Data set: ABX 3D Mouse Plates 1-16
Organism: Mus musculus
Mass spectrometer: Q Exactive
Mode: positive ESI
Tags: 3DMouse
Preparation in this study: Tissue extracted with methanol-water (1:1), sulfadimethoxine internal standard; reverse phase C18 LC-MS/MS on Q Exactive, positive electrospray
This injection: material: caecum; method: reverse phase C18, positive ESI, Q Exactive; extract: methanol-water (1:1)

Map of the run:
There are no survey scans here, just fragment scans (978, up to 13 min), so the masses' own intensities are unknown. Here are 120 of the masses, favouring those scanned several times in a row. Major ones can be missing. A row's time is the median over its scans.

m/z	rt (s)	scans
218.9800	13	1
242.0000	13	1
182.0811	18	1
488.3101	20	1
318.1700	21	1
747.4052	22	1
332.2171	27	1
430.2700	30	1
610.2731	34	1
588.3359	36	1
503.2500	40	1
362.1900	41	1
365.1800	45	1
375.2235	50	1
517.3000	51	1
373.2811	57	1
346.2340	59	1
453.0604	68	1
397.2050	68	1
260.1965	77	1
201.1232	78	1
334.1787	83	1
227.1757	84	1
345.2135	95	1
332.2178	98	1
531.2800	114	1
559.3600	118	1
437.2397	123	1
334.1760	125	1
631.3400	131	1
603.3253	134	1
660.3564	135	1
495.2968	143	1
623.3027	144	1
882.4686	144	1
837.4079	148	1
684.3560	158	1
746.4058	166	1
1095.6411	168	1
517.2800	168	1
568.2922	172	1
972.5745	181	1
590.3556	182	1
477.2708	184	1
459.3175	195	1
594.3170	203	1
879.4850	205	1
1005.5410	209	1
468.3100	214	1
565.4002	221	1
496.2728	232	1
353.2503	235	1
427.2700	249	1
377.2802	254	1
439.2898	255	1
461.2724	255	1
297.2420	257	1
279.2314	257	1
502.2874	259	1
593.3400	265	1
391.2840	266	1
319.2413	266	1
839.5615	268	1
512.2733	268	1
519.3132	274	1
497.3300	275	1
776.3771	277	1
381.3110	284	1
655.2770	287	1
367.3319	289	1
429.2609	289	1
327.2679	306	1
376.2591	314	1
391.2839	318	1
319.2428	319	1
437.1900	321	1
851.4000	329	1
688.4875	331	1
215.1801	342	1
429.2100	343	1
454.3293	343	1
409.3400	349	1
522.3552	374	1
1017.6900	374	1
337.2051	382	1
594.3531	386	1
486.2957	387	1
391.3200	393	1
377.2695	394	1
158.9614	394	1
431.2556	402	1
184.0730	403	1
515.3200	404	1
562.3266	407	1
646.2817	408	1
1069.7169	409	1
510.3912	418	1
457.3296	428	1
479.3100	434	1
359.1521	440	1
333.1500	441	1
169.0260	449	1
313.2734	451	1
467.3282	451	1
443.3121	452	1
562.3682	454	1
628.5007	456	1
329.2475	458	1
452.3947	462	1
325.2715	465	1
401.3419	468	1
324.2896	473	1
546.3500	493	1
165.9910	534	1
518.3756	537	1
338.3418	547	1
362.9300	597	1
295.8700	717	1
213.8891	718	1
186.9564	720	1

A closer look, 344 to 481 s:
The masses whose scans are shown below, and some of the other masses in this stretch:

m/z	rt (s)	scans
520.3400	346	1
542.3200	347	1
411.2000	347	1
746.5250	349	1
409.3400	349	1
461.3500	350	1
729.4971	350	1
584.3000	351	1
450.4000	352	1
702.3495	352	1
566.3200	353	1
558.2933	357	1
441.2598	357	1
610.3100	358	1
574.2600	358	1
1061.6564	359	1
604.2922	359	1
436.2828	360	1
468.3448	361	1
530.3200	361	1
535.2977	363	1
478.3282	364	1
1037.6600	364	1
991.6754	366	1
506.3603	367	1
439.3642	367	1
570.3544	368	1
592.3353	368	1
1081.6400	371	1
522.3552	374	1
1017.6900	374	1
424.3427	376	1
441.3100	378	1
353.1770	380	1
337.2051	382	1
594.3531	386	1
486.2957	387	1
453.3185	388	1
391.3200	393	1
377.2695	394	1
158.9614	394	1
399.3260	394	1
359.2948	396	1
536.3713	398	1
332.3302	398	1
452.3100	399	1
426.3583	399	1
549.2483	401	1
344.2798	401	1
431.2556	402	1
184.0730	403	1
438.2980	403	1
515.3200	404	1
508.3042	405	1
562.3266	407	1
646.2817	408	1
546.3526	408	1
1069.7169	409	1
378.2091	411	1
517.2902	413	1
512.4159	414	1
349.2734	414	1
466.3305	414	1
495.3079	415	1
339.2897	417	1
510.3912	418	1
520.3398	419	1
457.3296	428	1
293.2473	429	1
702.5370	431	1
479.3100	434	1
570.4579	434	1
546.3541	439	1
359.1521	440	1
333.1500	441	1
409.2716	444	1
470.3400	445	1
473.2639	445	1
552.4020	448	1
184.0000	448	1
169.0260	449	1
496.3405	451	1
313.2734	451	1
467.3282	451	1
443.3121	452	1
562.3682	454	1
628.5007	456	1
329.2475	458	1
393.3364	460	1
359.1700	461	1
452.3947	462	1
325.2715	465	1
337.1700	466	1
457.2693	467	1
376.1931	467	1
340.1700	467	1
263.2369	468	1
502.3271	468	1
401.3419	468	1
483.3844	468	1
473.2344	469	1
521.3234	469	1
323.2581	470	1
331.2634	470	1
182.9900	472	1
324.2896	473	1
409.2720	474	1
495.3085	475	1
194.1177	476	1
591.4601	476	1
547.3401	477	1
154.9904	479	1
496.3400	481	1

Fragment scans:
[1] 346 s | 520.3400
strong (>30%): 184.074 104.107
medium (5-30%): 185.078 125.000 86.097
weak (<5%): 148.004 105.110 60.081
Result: lysophosphatidylcholine; LPC 18:2; C26H50NO7P; [M+H]+. The chain is known only by its carbons and double bonds.
Assigned peaks:
- 86.097 C5H12N+
- 104.107 C5H14NO+
- 125.000 C2H6O4P+
- 184.074 C5H15NO4P+

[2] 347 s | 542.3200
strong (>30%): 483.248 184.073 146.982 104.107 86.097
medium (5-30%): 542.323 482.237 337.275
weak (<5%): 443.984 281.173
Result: Comes out with scan 1, and the two masses fit one molecule, C26H50NO7P, as [M+H]+ there and [M+Na]+ here. That would make the ion C26H50NNaO7P+.
Assigned peaks:
- 86.097 C5H12N+
- 104.107 C5H14NO+
- 146.982 C2H5NaO4P+
- 337.275 C21H37O3+
- 483.248 C23H41NaO7P+ loss of C3H9N
- 542.323 C26H50NNaO7P+ (precursor)

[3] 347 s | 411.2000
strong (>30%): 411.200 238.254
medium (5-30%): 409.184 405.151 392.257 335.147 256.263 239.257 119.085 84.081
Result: Fragments with one fitting formula: 119.085 C9H11+, 84.081 C5H10N+.

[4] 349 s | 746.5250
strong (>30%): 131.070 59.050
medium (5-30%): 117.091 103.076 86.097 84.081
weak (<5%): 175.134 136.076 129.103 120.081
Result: Best ion formula, uncertain: C36H76NO14+. (p = 0.78).
Assigned peaks:
- 59.050 C3H7O+
- 103.076 C5H11O2+
- 117.091 C6H13O2+
- 131.070 C6H11O3+
- 175.134 C9H19O3+

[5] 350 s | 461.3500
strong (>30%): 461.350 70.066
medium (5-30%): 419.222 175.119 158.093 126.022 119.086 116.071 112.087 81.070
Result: Probably FA 20:4 amide of arginine, C26H44N4O3, as [M+H]+. (p = 0.75).
Assigned peaks:
- 70.066 C4H8N+
- 81.070 C6H9+
- 112.087 C5H10N3+
- 116.071 C5H10NO2+
- 119.086 C9H11+
- 158.093 C6H12N3O2+
- 175.119 C6H15N4O2+
- 461.350 C26H45N4O3+ (precursor)

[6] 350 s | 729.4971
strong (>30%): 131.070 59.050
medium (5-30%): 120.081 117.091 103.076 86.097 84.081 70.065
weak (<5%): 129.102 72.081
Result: Tentative formulas, best first: C42H70N2O6P+, score 0.16. Fragments with one fitting formula: 131.070 C6H11O3+, 120.081 C8H10N+, 117.091 C6H13O2+, 103.076 C5H11O2+, 86.097 C5H12N+, 84.081 C5H10N+, 70.065 C4H8N+, 59.050 C3H7O+.

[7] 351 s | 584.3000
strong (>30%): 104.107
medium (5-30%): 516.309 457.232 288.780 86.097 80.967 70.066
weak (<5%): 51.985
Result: Tentative formulas, best first: C29H47NO9P+, score 0.09. Fragments with one fitting formula: 104.107 C5H14NO+, 86.097 C5H12N+, 70.066 C4H8N+.

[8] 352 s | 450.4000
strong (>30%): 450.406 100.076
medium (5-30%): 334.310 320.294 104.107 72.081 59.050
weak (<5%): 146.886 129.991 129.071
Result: Fragments with one fitting formula: 129.071 C10H9+, 104.107 C5H14NO+, 100.076 C5H10NO+, 72.081 C4H10N+, 59.050 C3H7O+.

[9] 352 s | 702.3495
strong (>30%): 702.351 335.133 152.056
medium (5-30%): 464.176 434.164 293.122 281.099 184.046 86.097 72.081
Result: Likely formula C33H53N5O8S ([M+Na]+, ion C33H53N5NaO8S+). (p = 0.73).
Assigned peaks:
- 72.081 C4H10N+
- 86.097 C5H12N+
- 152.056 C4H10NO5+
- 702.351 C33H53N5NaO8S+ (precursor)

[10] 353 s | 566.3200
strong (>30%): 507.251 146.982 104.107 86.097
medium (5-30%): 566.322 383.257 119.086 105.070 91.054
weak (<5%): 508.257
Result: Likely formula C28H50NO7P ([M+Na]+, ion C28H50NNaO7P+). (p = 0.94). Likely class: Glycerophospholipids.
Assigned peaks:
- 86.097 C5H12N+
- 91.054 C7H7+
- 104.107 C5H14NO+
- 105.070 C8H9+
- 119.086 C9H11+
- 146.982 C2H5NaO4P+
- 566.322 C28H50NNaO7P+ (precursor)

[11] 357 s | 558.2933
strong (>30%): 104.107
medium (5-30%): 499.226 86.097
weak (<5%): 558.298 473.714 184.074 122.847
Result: A weak lead: LPC 18:2, C26H50NO7P, [M+K]+. (p = 0.58).
Assigned peaks:
- 86.097 C5H12N+
- 104.107 C5H14NO+
- 558.298 C26H50KNO7P+ (precursor)

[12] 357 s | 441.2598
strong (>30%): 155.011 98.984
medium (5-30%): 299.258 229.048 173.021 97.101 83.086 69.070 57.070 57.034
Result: A weak lead: LPG O-14:1, C20H41O8P, [M+H]+. (p = 0.64).
Assigned peaks:
- 57.034 C3H5O+
- 57.070 C4H9+
- 69.070 C5H9+
- 83.086 C6H11+
- 97.101 C7H13+
- 98.984 H4O4P+
- 155.011 C3H8O5P+
- 173.021 C3H10O6P+
- 229.048 C6H14O7P+
- 299.258 C18H35O3+

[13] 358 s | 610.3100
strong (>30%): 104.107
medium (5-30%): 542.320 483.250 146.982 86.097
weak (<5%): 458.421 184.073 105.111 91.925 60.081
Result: Fragments with one fitting formula: 104.107 C5H14NO+, 86.097 C5H12N+.

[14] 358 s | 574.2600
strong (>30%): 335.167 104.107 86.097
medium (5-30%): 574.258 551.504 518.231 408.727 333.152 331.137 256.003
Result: Fragments with one fitting formula: 104.107 C5H14NO+, 86.097 C5H12N+.

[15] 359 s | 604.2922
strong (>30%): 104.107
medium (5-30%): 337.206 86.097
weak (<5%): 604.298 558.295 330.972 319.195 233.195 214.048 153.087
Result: Fragments with one fitting formula: 104.107 C5H14NO+, 86.097 C5H12N+.

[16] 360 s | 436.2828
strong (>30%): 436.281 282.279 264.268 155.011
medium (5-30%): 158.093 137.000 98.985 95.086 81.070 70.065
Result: A weak lead: LPE O-16:2, C21H42NO6P, [M+H]+. (p = 0.64).
Assigned peaks:
- 70.065 C4H8N+
- 81.070 C6H9+
- 95.086 C7H11+
- 98.985 H4O4P+
- 137.000 C3H6O4P+
- 155.011 C3H8O5P+
- 264.268 C18H34N+
- 282.279 C18H36NO+
- 436.281 C21H43NO6P+ (precursor)

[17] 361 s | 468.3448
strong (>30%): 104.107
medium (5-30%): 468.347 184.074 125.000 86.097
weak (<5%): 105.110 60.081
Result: Probably LPC O-15:0, C23H50NO6P, as [M+H]+. (p = 0.83).
Assigned peaks:
- 86.097 C5H12N+
- 104.107 C5H14NO+
- 125.000 C2H6O4P+
- 184.074 C5H15NO4P+
- 468.347 C23H51NO6P+ (precursor)

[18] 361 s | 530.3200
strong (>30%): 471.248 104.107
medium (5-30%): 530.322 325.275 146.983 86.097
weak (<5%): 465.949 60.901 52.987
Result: A weak lead: LPC 17:1, C25H50NO7P, [M+Na]+. (p = 0.66).
Assigned peaks:
- 86.097 C5H12N+
- 104.107 C5H14NO+
- 146.983 C2H5NaO4P+
- 325.275 C20H37O3+
- 471.248 C22H41NaO7P+ loss of C3H9N
- 530.322 C25H50NNaO7P+ (precursor)

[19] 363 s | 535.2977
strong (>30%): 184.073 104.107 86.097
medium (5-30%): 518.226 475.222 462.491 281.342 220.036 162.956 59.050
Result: A weak lead: LPC 16:0 or its isomer PC O-16:0, C24H50NO7P, [M+K]+. The selected precursor is its M+1 isotope peak. (p = 0.62)

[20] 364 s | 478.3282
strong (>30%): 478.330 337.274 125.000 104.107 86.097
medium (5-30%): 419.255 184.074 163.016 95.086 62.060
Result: Probably LPC 16:0, C24H50NO7P, as [M+H-H2O]+. (p = 0.80).
Assigned peaks:
- 62.060 C2H8NO+
- 86.097 C5H12N+
- 95.086 C7H11+
- 104.107 C5H14NO+
- 125.000 C2H6O4P+
- 163.016 C5H8O4P+
- 184.074 C5H15NO4P+
- 337.274 C21H37O3+
- 419.255 C21H40O6P+ loss of C3H9N
- 478.330 C24H49NO6P+ (precursor)

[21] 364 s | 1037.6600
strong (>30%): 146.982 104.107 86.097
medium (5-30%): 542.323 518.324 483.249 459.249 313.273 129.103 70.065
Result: Fragments with one fitting formula: 129.103 C6H13N2O+, 104.107 C5H14NO+, 86.097 C5H12N+, 70.065 C4H8N+.

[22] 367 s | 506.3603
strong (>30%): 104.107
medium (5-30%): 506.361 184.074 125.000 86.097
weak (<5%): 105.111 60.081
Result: Probably LPC O-18:2, C26H52NO6P, as [M+H]+. (p = 0.78).
Assigned peaks:
- 86.097 C5H12N+
- 104.107 C5H14NO+
- 125.000 C2H6O4P+
- 184.074 C5H15NO4P+
- 506.361 C26H53NO6P+ (precursor)

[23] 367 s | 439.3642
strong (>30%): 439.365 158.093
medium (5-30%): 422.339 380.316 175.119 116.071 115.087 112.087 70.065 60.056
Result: A weak lead: FA 18:1 amide of arginine, C24H46N4O3, [M+H]+. (p = 0.53).
Assigned peaks:
- 70.065 C4H8N+
- 112.087 C5H10N3+
- 115.087 C5H11N2O+
- 116.071 C5H10NO2+
- 158.093 C6H12N3O2+
- 175.119 C6H15N4O2+
- 380.316 C23H42NO3+ loss of CH5N3
- 422.339 C24H44N3O3+ loss of NH3
- 439.365 C24H47N4O3+ (precursor)

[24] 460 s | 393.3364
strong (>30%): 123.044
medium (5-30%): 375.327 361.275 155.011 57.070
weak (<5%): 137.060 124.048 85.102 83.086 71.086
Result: Likely formula C25H44O3 ([M+H]+, ion C25H45O3+). (p = 0.96).
Chance of each structure for C25H44O3 [M+H]+:
- 5-(2-hydroxynonadecyl)benzene-1,3-diol, CCCCCCCCCCCCCCCCCC(O)Cc1cc(O)cc(O)c1 (in silico) (0.10)
- something else (0.90)
Assigned peaks:
- 57.070 C4H9+
- 123.044 C7H7O2+
- 375.327 C25H43O2+ loss of H2O

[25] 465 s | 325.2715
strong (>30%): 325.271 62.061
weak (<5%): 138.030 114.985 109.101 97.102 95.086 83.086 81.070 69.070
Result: Fragments with one fitting formula: 109.101 C8H13+, 95.086 C7H11+, 81.070 C6H9+, 62.061 C2H8NO+.

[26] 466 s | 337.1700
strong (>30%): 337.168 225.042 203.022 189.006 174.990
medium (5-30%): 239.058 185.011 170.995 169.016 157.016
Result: Probably not a sample metabolite as such: nickel adduct ion, NiC15H35O2S+. (p = 0.66)

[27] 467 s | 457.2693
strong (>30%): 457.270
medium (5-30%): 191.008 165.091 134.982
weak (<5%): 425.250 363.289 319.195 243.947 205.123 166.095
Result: Likely formula C22H43O6P ([M+Na]+, ion C22H43NaO6P+). (p = 0.87).
Chance of each structure for C22H43O6P [M+Na]+:
- CCCCCCCCCCCCCCCCCC(=O)OCC1COP(=O)(OC)O1 (in silico) (0.10)
- CCCCCCCCC=CCCCCCCCC1OCC(COP(=O)(O)OC)O1 (in silico) (0.05)
- something else (0.85)
Assigned peaks:
- 134.982 CH5NaO4P+
- 165.091 C10H13O2+
- 191.008 C4H9NaO5P+
- 205.123 C13H17O2+
- 363.289 C21H40NaO3+ loss of CH3O3P
- 457.270 C22H43NaO6P+ (precursor)

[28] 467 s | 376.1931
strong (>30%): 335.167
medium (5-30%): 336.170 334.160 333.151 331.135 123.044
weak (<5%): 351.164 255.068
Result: Tentative formulas, best first: C21H30NO3S+, score 0.09. Fragments with one fitting formula: 123.044 C7H7O2+.

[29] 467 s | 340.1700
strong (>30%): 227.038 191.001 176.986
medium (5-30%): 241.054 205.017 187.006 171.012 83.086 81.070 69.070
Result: Fragments with one fitting formula: 83.086 C6H11+, 81.070 C6H9+, 69.070 C5H9+.

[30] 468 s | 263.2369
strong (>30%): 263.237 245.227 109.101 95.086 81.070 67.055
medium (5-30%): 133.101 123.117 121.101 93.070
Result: Ion formula C18H31O+; adduct and structure open. (p = 1.00).
Assigned peaks:
- 67.055 C5H7+
- 81.070 C6H9+
- 93.070 C7H9+
- 95.086 C7H11+
- 109.101 C8H13+
- 121.101 C9H13+
- 123.117 C9H15+
- 133.101 C10H13+
- 245.227 C18H29+ loss of H2O
- 263.237 C18H31O+ (precursor)

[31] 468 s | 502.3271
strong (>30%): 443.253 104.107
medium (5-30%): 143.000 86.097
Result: Likely formula C24H50NO6P ([M+Na]+, ion C24H50NNaO6P+). (p = 0.99).
Assigned peaks:
- 86.097 C5H12N+
- 104.107 C5H14NO+
- 443.253 C21H41NaO6P+ loss of C3H9N

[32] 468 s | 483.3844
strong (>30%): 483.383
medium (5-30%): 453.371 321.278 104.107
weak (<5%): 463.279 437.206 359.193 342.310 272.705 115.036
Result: Fragments with one fitting formula: 104.107 C5H14NO+.

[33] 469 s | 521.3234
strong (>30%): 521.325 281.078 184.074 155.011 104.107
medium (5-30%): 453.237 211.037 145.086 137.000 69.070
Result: Fragments with one fitting formula: 145.086 C7H13O3+, 104.107 C5H14NO+, 69.070 C5H9+.

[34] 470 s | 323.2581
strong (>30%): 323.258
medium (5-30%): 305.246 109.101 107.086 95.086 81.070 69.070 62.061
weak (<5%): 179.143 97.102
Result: Likely formula C20H34O3 ([M+H]+, ion C20H35O3+). (p = 0.83).
Chance of each structure for C20H34O3 [M+H]+:
- CCCc1oc(CCCCCCCCCCC(=O)O)c(C)c1C (0.19)
- CCCCCc1oc(CCCCCCCCC(=O)O)c(C)c1C (0.10)
- something else (0.71)
Assigned peaks:
- 69.070 C5H9+
- 81.070 C6H9+
- 95.086 C7H11+
- 97.102 C7H13+
- 107.086 C8H11+
- 109.101 C8H13+
- 179.143 C12H19O+
- 323.258 C20H35O3+ (precursor)

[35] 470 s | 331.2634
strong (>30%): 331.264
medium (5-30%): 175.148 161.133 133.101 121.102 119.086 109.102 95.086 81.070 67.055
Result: A weak lead: FA 22:4;O, C22H36O3, [M+H-H2O]+. (p = 0.76).
Assigned peaks:
- 67.055 C5H7+
- 81.070 C6H9+
- 95.086 C7H11+
- 109.102 C8H13+
- 119.086 C9H11+
- 121.102 C9H13+
- 133.101 C10H13+
- 161.133 C12H17+
- 175.148 C13H19+
- 331.264 C22H35O2+ (precursor)

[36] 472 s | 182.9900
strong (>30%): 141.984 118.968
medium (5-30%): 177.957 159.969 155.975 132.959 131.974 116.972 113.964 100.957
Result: Likely inorganic or metal-containing ion. (p = 0.80)

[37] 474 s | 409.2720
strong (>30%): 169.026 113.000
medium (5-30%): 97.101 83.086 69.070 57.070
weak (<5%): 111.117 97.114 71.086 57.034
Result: Likely formula C20H41O6P ([M+H]+, ion C20H42O6P+). (p = 0.89).
Chance of each structure for C20H41O6P [M+H]+:
- CCCCCCCCCCCCCCCC1OCC(COP(=O)(O)OC)O1 (in silico) (0.19)
- something else (0.81)
Assigned peaks:
- 57.034 C3H5O+
- 57.070 C4H9+
- 69.070 C5H9+
- 83.086 C6H11+
- 97.101 C7H13+
- 113.000 CH6O4P+
- 169.026 C4H10O5P+

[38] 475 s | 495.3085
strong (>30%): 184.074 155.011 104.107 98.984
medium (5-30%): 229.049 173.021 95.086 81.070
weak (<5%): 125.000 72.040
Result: Fragments with one fitting formula: 104.107 C5H14NO+, 95.086 C7H11+, 81.070 C6H9+.

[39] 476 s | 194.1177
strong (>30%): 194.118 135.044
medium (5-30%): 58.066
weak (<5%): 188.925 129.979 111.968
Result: Tentatively (4-carboxyphenyl)methyl-trimethylazanium, C[N+](C)(C)Cc1ccc(C(=O)O)cc1 (C11H16NO2, [M]+). (p = 0.58).
Chance of each structure for C11H16NO2 [M]+:
- (4-carboxyphenyl)methyl-trimethylazanium, C[N+](C)(C)Cc1ccc(C(=O)O)cc1 (0.58)
- (3-carboxyphenyl)methyl-trimethylazanium, C[N+](C)(C)Cc1cccc(C(=O)O)c1 (0.06)
- something else (0.36)
Assigned peaks:
- 58.066 C3H8N+
- 135.044 C8H7O2+ loss of C3H9N
- 194.118 C11H16NO2+ (precursor)

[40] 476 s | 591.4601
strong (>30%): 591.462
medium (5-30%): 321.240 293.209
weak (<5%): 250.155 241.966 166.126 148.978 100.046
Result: Best ion formula, uncertain: C34H64NaO6+. (p = 0.60).
Assigned peaks:
- 293.209 C16H30NaO3+
- 321.240 C18H34NaO3+
- 591.462 C34H64NaO6+ (precursor)

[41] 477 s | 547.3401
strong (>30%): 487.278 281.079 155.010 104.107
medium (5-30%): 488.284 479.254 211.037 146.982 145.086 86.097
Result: Fragments with one fitting formula: 145.086 C7H13O3+, 104.107 C5H14NO+, 86.097 C5H12N+.

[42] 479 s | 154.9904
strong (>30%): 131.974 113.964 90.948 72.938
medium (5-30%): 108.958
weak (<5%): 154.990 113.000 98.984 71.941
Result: Likely inorganic or metal-containing ion. (p = 0.80)

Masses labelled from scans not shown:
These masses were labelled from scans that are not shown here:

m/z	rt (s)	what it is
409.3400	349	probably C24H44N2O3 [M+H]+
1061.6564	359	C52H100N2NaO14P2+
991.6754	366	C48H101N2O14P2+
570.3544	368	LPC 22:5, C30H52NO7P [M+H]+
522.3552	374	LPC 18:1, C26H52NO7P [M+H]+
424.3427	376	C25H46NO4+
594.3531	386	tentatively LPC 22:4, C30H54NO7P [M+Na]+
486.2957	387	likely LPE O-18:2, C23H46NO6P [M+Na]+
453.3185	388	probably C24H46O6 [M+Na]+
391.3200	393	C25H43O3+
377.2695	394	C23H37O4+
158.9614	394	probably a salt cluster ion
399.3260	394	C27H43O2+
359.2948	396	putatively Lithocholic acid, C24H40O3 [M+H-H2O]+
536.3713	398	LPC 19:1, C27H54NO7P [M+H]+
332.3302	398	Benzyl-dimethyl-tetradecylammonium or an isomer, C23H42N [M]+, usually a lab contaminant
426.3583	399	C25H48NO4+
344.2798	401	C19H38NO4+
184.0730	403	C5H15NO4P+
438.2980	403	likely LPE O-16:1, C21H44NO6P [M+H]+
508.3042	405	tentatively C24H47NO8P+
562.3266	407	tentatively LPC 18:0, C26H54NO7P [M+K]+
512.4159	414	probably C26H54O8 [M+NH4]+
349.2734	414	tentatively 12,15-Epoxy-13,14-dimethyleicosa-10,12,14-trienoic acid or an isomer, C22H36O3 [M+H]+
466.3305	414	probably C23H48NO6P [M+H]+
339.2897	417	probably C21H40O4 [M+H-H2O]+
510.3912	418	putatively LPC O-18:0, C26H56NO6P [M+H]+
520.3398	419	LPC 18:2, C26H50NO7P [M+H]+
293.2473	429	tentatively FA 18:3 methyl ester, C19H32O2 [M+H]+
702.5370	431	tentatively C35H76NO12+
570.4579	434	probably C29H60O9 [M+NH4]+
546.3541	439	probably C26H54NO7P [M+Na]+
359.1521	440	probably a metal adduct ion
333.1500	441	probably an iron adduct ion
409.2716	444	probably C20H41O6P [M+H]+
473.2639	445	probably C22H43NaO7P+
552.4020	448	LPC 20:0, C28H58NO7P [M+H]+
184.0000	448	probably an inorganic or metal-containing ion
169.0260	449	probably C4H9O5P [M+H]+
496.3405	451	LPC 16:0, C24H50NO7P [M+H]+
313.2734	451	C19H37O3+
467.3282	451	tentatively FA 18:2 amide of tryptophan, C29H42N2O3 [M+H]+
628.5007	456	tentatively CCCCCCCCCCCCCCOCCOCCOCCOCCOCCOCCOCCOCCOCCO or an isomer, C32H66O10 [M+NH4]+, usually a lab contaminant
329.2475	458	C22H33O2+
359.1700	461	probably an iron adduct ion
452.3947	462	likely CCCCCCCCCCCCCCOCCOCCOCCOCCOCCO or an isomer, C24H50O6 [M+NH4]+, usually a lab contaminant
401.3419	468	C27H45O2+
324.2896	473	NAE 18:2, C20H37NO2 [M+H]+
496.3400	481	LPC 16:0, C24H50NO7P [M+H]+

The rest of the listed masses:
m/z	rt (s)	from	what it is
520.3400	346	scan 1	LPC 18:2, C26H50NO7P [M+H]+
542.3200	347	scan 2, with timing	probably [M+Na]+ of the molecule that gives 520.3400 (LPC 18:2)
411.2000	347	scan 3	unknown
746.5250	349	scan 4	tentatively C36H76NO14+
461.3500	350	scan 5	likely FA 20:4 amide of arginine, C26H44N4O3 [M+H]+
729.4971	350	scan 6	unknown
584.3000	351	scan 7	unknown
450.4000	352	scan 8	unknown
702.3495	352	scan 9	probably C33H53N5O8S [M+Na]+
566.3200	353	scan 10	probably C28H50NO7P [M+Na]+
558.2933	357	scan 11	tentatively LPC 18:2, C26H50NO7P [M+K]+
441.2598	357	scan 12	tentatively LPG O-14:1, C20H41O8P [M+H]+
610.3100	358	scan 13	unknown
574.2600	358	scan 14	unknown
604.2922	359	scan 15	unknown
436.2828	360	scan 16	tentatively LPE O-16:2, C21H42NO6P [M+H]+
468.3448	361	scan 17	likely LPC O-15:0, C23H50NO6P [M+H]+
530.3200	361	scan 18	tentatively LPC 17:1, C25H50NO7P [M+Na]+, often an added standard
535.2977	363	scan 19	perhaps an isotope peak of C24H50KNO7P+
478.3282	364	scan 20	likely LPC 16:0, C24H50NO7P [M+H-H2O]+
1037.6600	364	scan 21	unknown
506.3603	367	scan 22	likely LPC O-18:2, C26H52NO6P [M+H]+
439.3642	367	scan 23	tentatively FA 18:1 amide of arginine, C24H46N4O3 [M+H]+
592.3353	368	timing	probably [M+Na]+ of the molecule that gives 570.3544 (LPC 22:5)
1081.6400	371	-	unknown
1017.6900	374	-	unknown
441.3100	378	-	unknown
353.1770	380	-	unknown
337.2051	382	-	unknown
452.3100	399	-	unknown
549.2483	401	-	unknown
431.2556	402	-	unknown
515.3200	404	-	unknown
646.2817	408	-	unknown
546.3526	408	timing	probably [M+Na]+ of the molecule that gives 562.3266 (tentatively LPC 18:0)
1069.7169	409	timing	probably [2M+Na]+ of the molecule that gives 562.3266 (tentatively LPC 18:0)
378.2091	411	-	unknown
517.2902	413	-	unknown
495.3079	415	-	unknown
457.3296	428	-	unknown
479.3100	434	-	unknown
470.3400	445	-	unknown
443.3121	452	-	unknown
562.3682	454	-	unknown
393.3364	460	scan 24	probably C25H44O3 [M+H]+
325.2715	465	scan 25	unknown
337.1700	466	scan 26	probably a nickel adduct ion
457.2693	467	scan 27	probably C22H43O6P [M+Na]+
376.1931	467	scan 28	unknown
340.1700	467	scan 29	unknown
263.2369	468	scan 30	C18H31O+
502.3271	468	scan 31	probably C24H50NO6P [M+Na]+
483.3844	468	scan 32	unknown
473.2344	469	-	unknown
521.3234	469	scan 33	unknown
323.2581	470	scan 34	probably C20H34O3 [M+H]+
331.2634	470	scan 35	tentatively FA 22:4;O, C22H36O3 [M+H-H2O]+
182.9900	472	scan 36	probably an inorganic or metal-containing ion
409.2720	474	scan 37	probably C20H41O6P [M+H]+
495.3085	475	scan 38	unknown
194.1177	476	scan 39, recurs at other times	tentatively (4-carboxyphenyl)methyl-trimethylazanium, C11H16NO2 [M]+, usually a lab contaminant (perhaps background, or a peak's tail)
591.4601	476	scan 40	tentatively C34H64NaO6+
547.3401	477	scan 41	unknown
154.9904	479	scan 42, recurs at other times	probably an inorganic or metal-containing ion (perhaps background, or a peak's tail)

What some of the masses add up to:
- At 346 s, 2 masses probably come from one molecule, LPC 18:2 (C26H50NO7P): 520.3400 [M+H]+ and 542.3200 [M+Na]+.
- At 368 s, 2 masses probably come from one molecule, LPC 22:5 (C30H52NO7P): 570.3544 [M+H]+ and 592.3353 [M+Na]+.
- At 407 s, 3 masses probably come from one molecule, tentatively LPC 18:0 (C26H54NO7P): 562.3266 [M+K]+, 546.3526 [M+Na]+ and 1069.7169 [2M+Na]+.